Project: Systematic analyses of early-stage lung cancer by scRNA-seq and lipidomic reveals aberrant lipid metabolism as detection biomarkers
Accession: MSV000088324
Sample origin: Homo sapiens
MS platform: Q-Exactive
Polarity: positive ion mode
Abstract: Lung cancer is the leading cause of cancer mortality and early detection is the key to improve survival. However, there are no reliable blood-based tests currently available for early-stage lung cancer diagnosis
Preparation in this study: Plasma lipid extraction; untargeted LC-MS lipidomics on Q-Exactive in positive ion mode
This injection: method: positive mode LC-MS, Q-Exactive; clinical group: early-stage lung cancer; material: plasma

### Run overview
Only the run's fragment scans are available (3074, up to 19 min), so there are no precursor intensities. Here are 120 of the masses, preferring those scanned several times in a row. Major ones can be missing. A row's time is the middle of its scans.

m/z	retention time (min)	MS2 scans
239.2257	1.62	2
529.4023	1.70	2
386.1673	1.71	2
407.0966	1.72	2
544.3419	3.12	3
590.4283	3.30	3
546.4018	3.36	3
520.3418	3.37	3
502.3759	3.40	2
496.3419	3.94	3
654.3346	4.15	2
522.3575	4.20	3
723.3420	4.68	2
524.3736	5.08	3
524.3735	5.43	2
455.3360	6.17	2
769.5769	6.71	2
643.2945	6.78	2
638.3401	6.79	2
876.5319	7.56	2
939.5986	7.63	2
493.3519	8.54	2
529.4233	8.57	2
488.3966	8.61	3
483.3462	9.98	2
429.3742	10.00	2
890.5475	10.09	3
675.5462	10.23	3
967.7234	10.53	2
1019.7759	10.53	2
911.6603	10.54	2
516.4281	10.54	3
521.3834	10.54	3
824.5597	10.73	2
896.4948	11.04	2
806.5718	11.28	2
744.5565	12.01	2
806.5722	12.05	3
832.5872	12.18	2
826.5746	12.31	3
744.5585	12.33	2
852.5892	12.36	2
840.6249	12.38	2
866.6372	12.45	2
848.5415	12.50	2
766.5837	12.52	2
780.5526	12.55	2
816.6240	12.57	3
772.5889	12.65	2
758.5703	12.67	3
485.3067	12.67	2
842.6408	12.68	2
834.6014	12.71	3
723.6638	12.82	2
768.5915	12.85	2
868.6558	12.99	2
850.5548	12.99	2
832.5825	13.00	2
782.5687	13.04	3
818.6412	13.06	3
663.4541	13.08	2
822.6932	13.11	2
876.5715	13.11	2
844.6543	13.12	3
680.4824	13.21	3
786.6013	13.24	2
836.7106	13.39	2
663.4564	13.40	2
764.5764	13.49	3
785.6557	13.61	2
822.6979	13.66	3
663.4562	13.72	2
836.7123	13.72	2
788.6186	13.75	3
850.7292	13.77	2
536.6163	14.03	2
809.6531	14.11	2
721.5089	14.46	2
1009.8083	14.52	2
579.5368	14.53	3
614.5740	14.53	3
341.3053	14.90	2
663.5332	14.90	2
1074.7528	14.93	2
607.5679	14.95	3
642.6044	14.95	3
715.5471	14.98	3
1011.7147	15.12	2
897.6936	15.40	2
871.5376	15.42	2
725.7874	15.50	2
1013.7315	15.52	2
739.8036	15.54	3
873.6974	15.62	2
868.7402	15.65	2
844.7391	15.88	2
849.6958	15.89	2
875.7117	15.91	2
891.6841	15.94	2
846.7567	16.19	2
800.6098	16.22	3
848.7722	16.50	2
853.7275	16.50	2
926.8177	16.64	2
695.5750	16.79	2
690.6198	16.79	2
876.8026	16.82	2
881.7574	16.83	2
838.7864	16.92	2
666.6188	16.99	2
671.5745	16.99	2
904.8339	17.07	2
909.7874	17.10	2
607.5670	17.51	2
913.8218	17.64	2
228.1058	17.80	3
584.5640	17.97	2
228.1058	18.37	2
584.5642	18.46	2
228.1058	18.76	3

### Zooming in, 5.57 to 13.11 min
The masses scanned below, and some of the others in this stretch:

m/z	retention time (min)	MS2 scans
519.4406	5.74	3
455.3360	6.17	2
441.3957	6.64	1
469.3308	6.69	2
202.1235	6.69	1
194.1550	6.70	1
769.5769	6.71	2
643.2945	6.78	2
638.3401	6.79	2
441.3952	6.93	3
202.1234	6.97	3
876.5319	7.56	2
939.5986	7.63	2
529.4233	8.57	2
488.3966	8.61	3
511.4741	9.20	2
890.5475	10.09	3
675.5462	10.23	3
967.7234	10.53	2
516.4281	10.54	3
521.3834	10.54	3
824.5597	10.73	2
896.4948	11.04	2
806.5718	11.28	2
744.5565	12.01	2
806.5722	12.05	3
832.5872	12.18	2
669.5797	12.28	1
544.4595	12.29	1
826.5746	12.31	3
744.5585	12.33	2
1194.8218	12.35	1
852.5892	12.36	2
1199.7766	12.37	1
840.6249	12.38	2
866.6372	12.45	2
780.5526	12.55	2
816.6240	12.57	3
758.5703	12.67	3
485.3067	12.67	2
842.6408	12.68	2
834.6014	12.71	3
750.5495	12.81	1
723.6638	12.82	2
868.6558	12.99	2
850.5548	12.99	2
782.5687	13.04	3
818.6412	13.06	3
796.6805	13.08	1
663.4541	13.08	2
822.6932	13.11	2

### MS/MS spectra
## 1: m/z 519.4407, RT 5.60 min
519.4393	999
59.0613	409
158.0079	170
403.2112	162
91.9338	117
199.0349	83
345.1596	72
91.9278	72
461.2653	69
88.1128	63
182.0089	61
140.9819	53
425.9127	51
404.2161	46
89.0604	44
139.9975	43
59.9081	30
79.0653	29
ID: Ion formula probably C31H60NaO4+. Another ion of the same compound would help confirm this.

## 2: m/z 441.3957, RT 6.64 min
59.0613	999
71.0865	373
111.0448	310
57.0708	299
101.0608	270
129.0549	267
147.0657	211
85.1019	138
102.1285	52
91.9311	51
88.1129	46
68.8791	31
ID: C27H53O4+; most likely C27H52O4 as [M+H]+. No structure assigned.
Peak assignments: m/z 147.0657 C6H11O4+; m/z 129.0549 C6H9O3+; m/z 111.0448 C6H7O2+; m/z 101.0608 C5H9O2+; m/z 85.1019 C6H13+; m/z 71.0865 C5H11+; m/z 57.0708 C4H9+
Ranked candidates for C27H52O4 [M+H]+: CCCCCCCCCCCCCOC(=O)CCCCC(=O)OCCCCCCCC (in silico), p=0.14; none of these, p=0.86

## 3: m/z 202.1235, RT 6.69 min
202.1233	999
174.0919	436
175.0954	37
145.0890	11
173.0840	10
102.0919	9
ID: [M+H]+ of C13H15NO; best candidate, uncertain: 6-ethoxy-2,4-dimethylquinoline, CCOc1ccc2nc(C)cc(C)c2c1.
Peak assignments: m/z 202.1233 C13H16NO+ precursor; m/z 174.0919 C11H12NO+ loss of C2H4
Ranked candidates for C13H15NO [M+H]+: 6-ethoxy-2,4-dimethylquinoline, CCOc1ccc2nc(C)cc(C)c2c1, p=0.67; none of these, p=0.33

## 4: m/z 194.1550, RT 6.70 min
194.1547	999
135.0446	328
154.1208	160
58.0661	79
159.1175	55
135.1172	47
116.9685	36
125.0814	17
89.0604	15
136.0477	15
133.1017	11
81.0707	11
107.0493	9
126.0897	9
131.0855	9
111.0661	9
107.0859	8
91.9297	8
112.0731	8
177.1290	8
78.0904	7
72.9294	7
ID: Ion formula probably C12H20NO+. This spectrum alone may not be enough to confirm it.

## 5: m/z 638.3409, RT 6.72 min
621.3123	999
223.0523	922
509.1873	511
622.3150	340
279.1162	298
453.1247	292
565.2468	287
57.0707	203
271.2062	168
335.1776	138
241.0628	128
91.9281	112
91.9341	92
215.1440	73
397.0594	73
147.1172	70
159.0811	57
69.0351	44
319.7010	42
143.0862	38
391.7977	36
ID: Ion formula probably C33H54NO7P2+.
Peak assignments: m/z 621.3123 C33H51O7P2+ loss of NH3; m/z 509.1873 C25H35O7P2+ loss of C8H19N; m/z 453.1247 C21H27O7P2+ loss of C12H27N; m/z 279.1162 C15H20O3P+; m/z 271.2062 C19H27O+; m/z 241.0628 C11H14O4P+; m/z 223.0523 C11H12O3P+; m/z 215.1440 C15H19O+; m/z 159.0811 C11H11O+; m/z 147.1172 C11H15+; m/z 57.0707 C4H9+
Ranked candidates for C33H50O7P2 [M+NH4]+: CC(C)(C)c1ccc(OP2OCC3(CO2)COP(=O)(Oc2ccc(C(C)(C)C)cc2C(C)(C)C)OC3)c(C(C)(C)C)c1, p=0.45; none of these, p=0.55

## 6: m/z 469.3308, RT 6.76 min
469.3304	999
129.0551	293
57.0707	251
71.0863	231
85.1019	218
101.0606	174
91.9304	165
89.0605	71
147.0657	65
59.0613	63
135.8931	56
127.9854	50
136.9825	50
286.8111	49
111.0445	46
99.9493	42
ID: Ion formula probably C28H46NaO4+. Another ion of the same compound would help confirm this.
Peak assignments: m/z 469.3304 C28H46NaO4+ precursor; m/z 147.0657 C6H11O4+; m/z 129.0551 C6H9O3+; m/z 111.0445 C6H7O2+; m/z 101.0606 C5H9O2+; m/z 85.1019 C6H13+; m/z 71.0863 C5H11+; m/z 57.0707 C4H9+

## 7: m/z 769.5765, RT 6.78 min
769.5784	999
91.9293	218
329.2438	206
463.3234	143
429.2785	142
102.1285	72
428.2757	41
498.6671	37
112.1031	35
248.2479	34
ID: Ion formula probably C42H83NaO8P+. Another ion of the same compound would help confirm this.

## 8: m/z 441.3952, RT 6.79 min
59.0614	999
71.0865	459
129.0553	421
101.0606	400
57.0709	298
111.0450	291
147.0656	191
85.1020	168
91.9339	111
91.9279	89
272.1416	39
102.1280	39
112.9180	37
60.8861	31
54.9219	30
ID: C27H53O4+; most likely C27H52O4 as [M+H]+. No structure assigned.
Peak assignments: m/z 147.0656 C6H11O4+; m/z 129.0553 C6H9O3+; m/z 111.0450 C6H7O2+; m/z 101.0606 C5H9O2+; m/z 85.1020 C6H13+; m/z 71.0865 C5H11+; m/z 57.0709 C4H9+
Ranked candidates for C27H52O4 [M+H]+: CCCCCCCCCCCCCOC(=O)CCCCC(=O)OCCCCCCCC (in silico), p=0.14; none of these, p=0.86

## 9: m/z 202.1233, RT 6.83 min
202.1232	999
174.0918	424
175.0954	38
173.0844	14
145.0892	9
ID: [M+H]+ of C13H15NO; best candidate, uncertain: 6-ethoxy-2,4-dimethylquinoline, CCOc1ccc2nc(C)cc(C)c2c1. Likely class: Quinolines and derivatives.
Peak assignments: m/z 202.1232 C13H16NO+ precursor; m/z 174.0918 C11H12NO+ loss of C2H4
Ranked candidates for C13H15NO [M+H]+: 6-ethoxy-2,4-dimethylquinoline, CCOc1ccc2nc(C)cc(C)c2c1, p=0.67; none of these, p=0.33

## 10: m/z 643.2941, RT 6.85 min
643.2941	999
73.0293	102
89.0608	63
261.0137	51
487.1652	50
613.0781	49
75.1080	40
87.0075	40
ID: [M+Na]+ of C33H50O7P2; best candidate, uncertain: CC(C)(C)c1ccc(OP2OCC3(CO2)COP(=O)(Oc2ccc(C(C)(C)C)cc2C(C)(C)C)OC3)c(C(C)(C)C)c1. Another ion of the same compound would help confirm this.
Peak assignments: m/z 643.2941 C33H50NaO7P2+ precursor; m/z 87.0075 C3H3O3+; m/z 73.0293 C3H5O2+

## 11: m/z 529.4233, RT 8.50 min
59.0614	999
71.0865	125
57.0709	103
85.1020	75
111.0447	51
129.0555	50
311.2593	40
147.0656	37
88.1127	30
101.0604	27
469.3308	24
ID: The ion is C29H57N2O6+. Another ion of the same compound would help confirm this.
Peak assignments: m/z 311.2593 C19H35O3+; m/z 129.0555 C6H9O3+; m/z 111.0447 C6H7O2+; m/z 85.1020 C6H13+; m/z 71.0865 C5H11+; m/z 59.0614 C2H7N2+; m/z 57.0709 C4H9+

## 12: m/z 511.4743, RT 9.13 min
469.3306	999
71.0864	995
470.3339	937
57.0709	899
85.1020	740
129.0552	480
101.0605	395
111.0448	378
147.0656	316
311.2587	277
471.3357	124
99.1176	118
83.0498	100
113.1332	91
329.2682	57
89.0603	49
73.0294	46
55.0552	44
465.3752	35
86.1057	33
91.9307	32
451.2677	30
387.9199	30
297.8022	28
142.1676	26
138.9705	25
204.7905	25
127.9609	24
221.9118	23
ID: The ion is C32H63O4+.
Peak assignments: m/z 311.2587 C19H35O3+; m/z 147.0656 C6H11O4+; m/z 129.0552 C6H9O3+; m/z 113.1332 C8H17+; m/z 111.0448 C6H7O2+; m/z 101.0605 C5H9O2+; m/z 99.1176 C7H15+; m/z 85.1020 C6H13+; m/z 83.0498 C5H7O+; m/z 73.0294 C3H5O2+; m/z 71.0864 C5H11+; m/z 57.0709 C4H9+; m/z 55.0552 C4H7+

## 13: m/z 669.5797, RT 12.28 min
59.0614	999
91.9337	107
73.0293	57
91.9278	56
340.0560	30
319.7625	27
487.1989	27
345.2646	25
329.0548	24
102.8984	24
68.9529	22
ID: The ion is C39H77N2O6+. Another ion of the same compound would help confirm this.
Peak assignments: m/z 73.0293 C3H5O2+; m/z 59.0614 C2H7N2+

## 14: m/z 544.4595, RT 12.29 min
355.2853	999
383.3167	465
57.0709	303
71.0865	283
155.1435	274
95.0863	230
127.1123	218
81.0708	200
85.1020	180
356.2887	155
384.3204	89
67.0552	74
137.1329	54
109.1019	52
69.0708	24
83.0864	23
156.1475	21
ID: C31H62NO6+; most likely C31H58O6 as [M+NH4]+. No structure assigned.
Peak assignments: m/z 383.3167 C23H43O4+ loss of C8H19NO2; m/z 355.2853 C21H39O4+ loss of C10H23NO2; m/z 155.1435 C10H19O+; m/z 137.1329 C10H17+; m/z 127.1123 C8H15O+; m/z 109.1019 C8H13+; m/z 95.0863 C7H11+; m/z 85.1020 C6H13+; m/z 81.0708 C6H9+; m/z 71.0865 C5H11+; m/z 67.0552 C5H7+; m/z 57.0709 C4H9+

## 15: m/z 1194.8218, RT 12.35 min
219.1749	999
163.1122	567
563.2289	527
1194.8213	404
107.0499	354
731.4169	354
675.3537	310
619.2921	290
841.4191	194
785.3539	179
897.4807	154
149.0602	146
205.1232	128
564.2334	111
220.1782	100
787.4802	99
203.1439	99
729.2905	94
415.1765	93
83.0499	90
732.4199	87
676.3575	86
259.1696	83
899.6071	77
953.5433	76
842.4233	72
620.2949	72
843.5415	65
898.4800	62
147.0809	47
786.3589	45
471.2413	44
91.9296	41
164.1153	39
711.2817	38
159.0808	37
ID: Likely Antioxidant 1010, CC(C)(C)c1cc(CCC(=O)OCC(COC(=O)CCc2cc(C(C)(C)C)c(O)c(C(C)(C)C)c2)(COC(=O)CCc2cc(C(C)(C)C)c(O)c(C(C)(C)C)c2)COC(=O)CCc2cc(C(C)(C)C)c(O)c(C(C)(C)C)c2)cc(C(C)(C)C)c1O (C73H108O12, [M+NH4]+).
Peak assignments: m/z 1194.8213 C73H112NO12+ precursor; m/z 953.5433 C57H77O12+; m/z 899.6071 C56H83O9+; m/z 898.4800 C52H68NO12+; m/z 897.4807 C53H69O12+; m/z 843.5415 C52H75O9+; m/z 841.4191 C49H61O12+; m/z 787.4802 C48H67O9+; m/z 785.3539 C45H53O12+; m/z 731.4169 C44H59O9+; m/z 675.3537 C40H51O9+; m/z 471.2413 C27H35O7+; m/z 415.1765 C23H27O7+; m/z 259.1696 C17H23O2+; m/z 219.1749 C15H23O+; m/z 205.1232 C13H17O2+; m/z 203.1439 C14H19O+; m/z 163.1122 C11H15O+; m/z 149.0602 C9H9O2+; m/z 147.0809 C10H11O+; m/z 107.0499 C7H7O+ hydroxybenzyl; m/z 83.0499 C5H7O+
Ranked candidates for C73H108O12 [M+NH4]+: Antioxidant 1010, CC(C)(C)c1cc(CCC(=O)OCC(COC(=O)CCc2cc(C(C)(C)C)c(O)c(C(C)(C)C)c2)(COC(=O)CCc2cc(C(C)(C)C)c(O)c(C(C)(C)C)c2)COC(=O)CCc2cc(C(C)(C)C)c(O)c(C(C)(C)C)c2)cc(C(C)(C)C)c1O, p=0.83; none of these, p=0.17

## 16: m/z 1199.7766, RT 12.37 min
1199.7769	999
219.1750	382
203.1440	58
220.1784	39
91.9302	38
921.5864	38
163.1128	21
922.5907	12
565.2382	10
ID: Elutes with scan 15, and the two masses fit one molecule, C73H108O12, as [M+NH4]+ there and [M+Na]+ here. Best structure, with high confidence: Antioxidant 1010, CC(C)(C)c1cc(CCC(=O)OCC(COC(=O)CCc2cc(C(C)(C)C)c(O)c(C(C)(C)C)c2)(COC(=O)CCc2cc(C(C)(C)C)c(O)c(C(C)(C)C)c2)COC(=O)CCc2cc(C(C)(C)C)c(O)c(C(C)(C)C)c2)cc(C(C)(C)C)c1O (C73H108O12, [M+Na]+).
Peak assignments: m/z 1199.7769 C73H108NaO12+ precursor; m/z 921.5864 C56H82NaO9+; m/z 219.1750 C15H23O+; m/z 203.1440 C14H19O+; m/z 163.1128 C11H15O+
Ranked candidates for C73H108O12 [M+Na]+: Antioxidant 1010, CC(C)(C)c1cc(CCC(=O)OCC(COC(=O)CCc2cc(C(C)(C)C)c(O)c(C(C)(C)C)c2)(COC(=O)CCc2cc(C(C)(C)C)c(O)c(C(C)(C)C)c2)COC(=O)CCc2cc(C(C)(C)C)c(O)c(C(C)(C)C)c2)cc(C(C)(C)C)c1O, p=0.94; none of these, p=0.06

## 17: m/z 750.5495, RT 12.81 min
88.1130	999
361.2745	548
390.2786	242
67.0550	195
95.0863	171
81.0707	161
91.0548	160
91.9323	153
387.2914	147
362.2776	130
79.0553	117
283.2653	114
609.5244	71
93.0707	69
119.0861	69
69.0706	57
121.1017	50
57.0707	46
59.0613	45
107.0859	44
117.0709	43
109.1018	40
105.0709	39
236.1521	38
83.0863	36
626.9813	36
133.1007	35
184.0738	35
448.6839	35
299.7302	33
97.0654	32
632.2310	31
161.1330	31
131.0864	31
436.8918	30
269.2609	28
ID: [M+H]+ of PE O-38:6, C43H76NO7P.
Peak assignments: m/z 390.2786 C20H41NO4P+; m/z 387.2914 C25H39O3+; m/z 361.2745 C23H37O3+; m/z 283.2653 C18H35O2+; m/z 121.1017 C9H13+; m/z 119.0861 C9H11+; m/z 117.0709 C9H9+; m/z 107.0859 C8H11+; m/z 95.0863 C7H11+; m/z 93.0707 C7H9+; m/z 91.0548 C7H7+; m/z 88.1130 C5H14N+; m/z 81.0707 C6H9+; m/z 79.0553 C6H7+; m/z 69.0706 C5H9+; m/z 67.0550 C5H7+; m/z 57.0707 C4H9+

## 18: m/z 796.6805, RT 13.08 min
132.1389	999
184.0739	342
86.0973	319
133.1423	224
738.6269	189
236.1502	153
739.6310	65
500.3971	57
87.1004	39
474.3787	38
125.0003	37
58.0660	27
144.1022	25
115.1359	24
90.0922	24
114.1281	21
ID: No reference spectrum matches. No formula scored well. Low-mass fragments fit 132.1389 C7H18NO+, 86.0973 C5H12N+.

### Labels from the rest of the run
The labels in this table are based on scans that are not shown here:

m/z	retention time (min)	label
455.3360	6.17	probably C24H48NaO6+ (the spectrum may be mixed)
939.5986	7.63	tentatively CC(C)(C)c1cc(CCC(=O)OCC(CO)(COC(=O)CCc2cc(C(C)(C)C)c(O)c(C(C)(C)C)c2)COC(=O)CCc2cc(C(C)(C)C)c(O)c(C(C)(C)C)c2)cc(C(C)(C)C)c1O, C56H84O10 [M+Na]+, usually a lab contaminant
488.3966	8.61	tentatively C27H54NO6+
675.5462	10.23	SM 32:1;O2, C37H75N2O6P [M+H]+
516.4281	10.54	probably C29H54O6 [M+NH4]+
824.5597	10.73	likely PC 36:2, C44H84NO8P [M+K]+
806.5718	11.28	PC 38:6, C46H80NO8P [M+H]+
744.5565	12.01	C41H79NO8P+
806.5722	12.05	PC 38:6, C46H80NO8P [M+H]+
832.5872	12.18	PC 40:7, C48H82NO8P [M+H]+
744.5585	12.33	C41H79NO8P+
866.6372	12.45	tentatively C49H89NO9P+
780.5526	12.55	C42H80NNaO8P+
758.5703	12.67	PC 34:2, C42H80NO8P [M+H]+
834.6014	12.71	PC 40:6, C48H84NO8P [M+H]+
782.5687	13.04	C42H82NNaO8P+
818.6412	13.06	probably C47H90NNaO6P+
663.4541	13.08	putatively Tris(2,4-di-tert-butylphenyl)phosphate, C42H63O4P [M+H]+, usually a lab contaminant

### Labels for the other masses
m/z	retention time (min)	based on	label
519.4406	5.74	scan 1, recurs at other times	tentatively C31H60NaO4+ (perhaps background, or a peak's tail)
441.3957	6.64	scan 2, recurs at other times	probably C27H52O4 [M+H]+ (perhaps background, or a peak's tail)
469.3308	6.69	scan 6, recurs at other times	tentatively C28H46NaO4+ (perhaps background, or a peak's tail)
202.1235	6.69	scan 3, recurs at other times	tentatively 6-ethoxy-2,4-dimethylquinoline, C13H15NO [M+H]+ (perhaps background, or a peak's tail)
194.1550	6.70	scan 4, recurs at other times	tentatively C12H20NO+ (perhaps background, or a peak's tail)
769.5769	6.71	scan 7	tentatively C42H83NaO8P+
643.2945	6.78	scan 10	tentatively CC(C)(C)c1ccc(OP2OCC3(CO2)COP(=O)(Oc2ccc(C(C)(C)C)cc2C(C)(C)C)OC3)c(C(C)(C)C)c1, C33H50O7P2 [M+Na]+, usually a lab contaminant
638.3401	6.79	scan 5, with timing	probably [M+NH4]+ of the molecule that gives 643.2945 (C33H50O7P2), usually a lab contaminant
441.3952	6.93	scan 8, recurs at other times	probably C27H52O4 [M+H]+ (perhaps background, or a peak's tail)
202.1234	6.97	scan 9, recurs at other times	tentatively 6-ethoxy-2,4-dimethylquinoline, C13H15NO [M+H]+ (perhaps background, or a peak's tail)
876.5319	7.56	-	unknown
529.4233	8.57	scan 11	probably C29H57N2O6+
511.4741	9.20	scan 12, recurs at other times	C32H63O4+ (perhaps background, or a peak's tail)
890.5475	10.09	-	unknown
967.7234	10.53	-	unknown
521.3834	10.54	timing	probably [M+Na]+ of the molecule that gives 516.4281 (C29H54O6)
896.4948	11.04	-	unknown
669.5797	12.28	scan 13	probably C39H77N2O6+
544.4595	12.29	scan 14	probably C31H58O6 [M+NH4]+
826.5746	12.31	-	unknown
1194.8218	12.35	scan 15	likely Antioxidant 1010, C73H108O12 [M+NH4]+, usually a lab contaminant
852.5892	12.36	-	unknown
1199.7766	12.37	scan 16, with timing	probably [M+Na]+ of the molecule that gives 1194.8218 (likely Antioxidant 1010), usually a lab contaminant
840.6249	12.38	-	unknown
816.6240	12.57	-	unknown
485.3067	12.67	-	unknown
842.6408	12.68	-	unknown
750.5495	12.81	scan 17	PE O-38:6, C43H76NO7P [M+H]+
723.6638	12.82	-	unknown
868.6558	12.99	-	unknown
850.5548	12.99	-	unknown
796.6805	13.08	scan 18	unknown
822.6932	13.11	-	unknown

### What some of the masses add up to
- At 6.78 min, 2 masses probably come from one molecule, tentatively CC(C)(C)c1ccc(OP2OCC3(CO2)COP(=O)(Oc2ccc(C(C)(C)C)cc2C(C)(C)C)OC3)c(C(C)(C)C)c1 (C33H50O7P2), usually a lab contaminant: 643.2945 [M+Na]+ and 638.3401 [M+NH4]+.
- At 10.54 min, 2 masses probably come from one molecule, C29H54O6: 516.4281 [M+NH4]+ and 521.3834 [M+Na]+.
- At 12.35 min, 2 masses probably come from one molecule, likely Antioxidant 1010 (C73H108O12), usually a lab contaminant: 1194.8218 [M+NH4]+ and 1199.7766 [M+Na]+.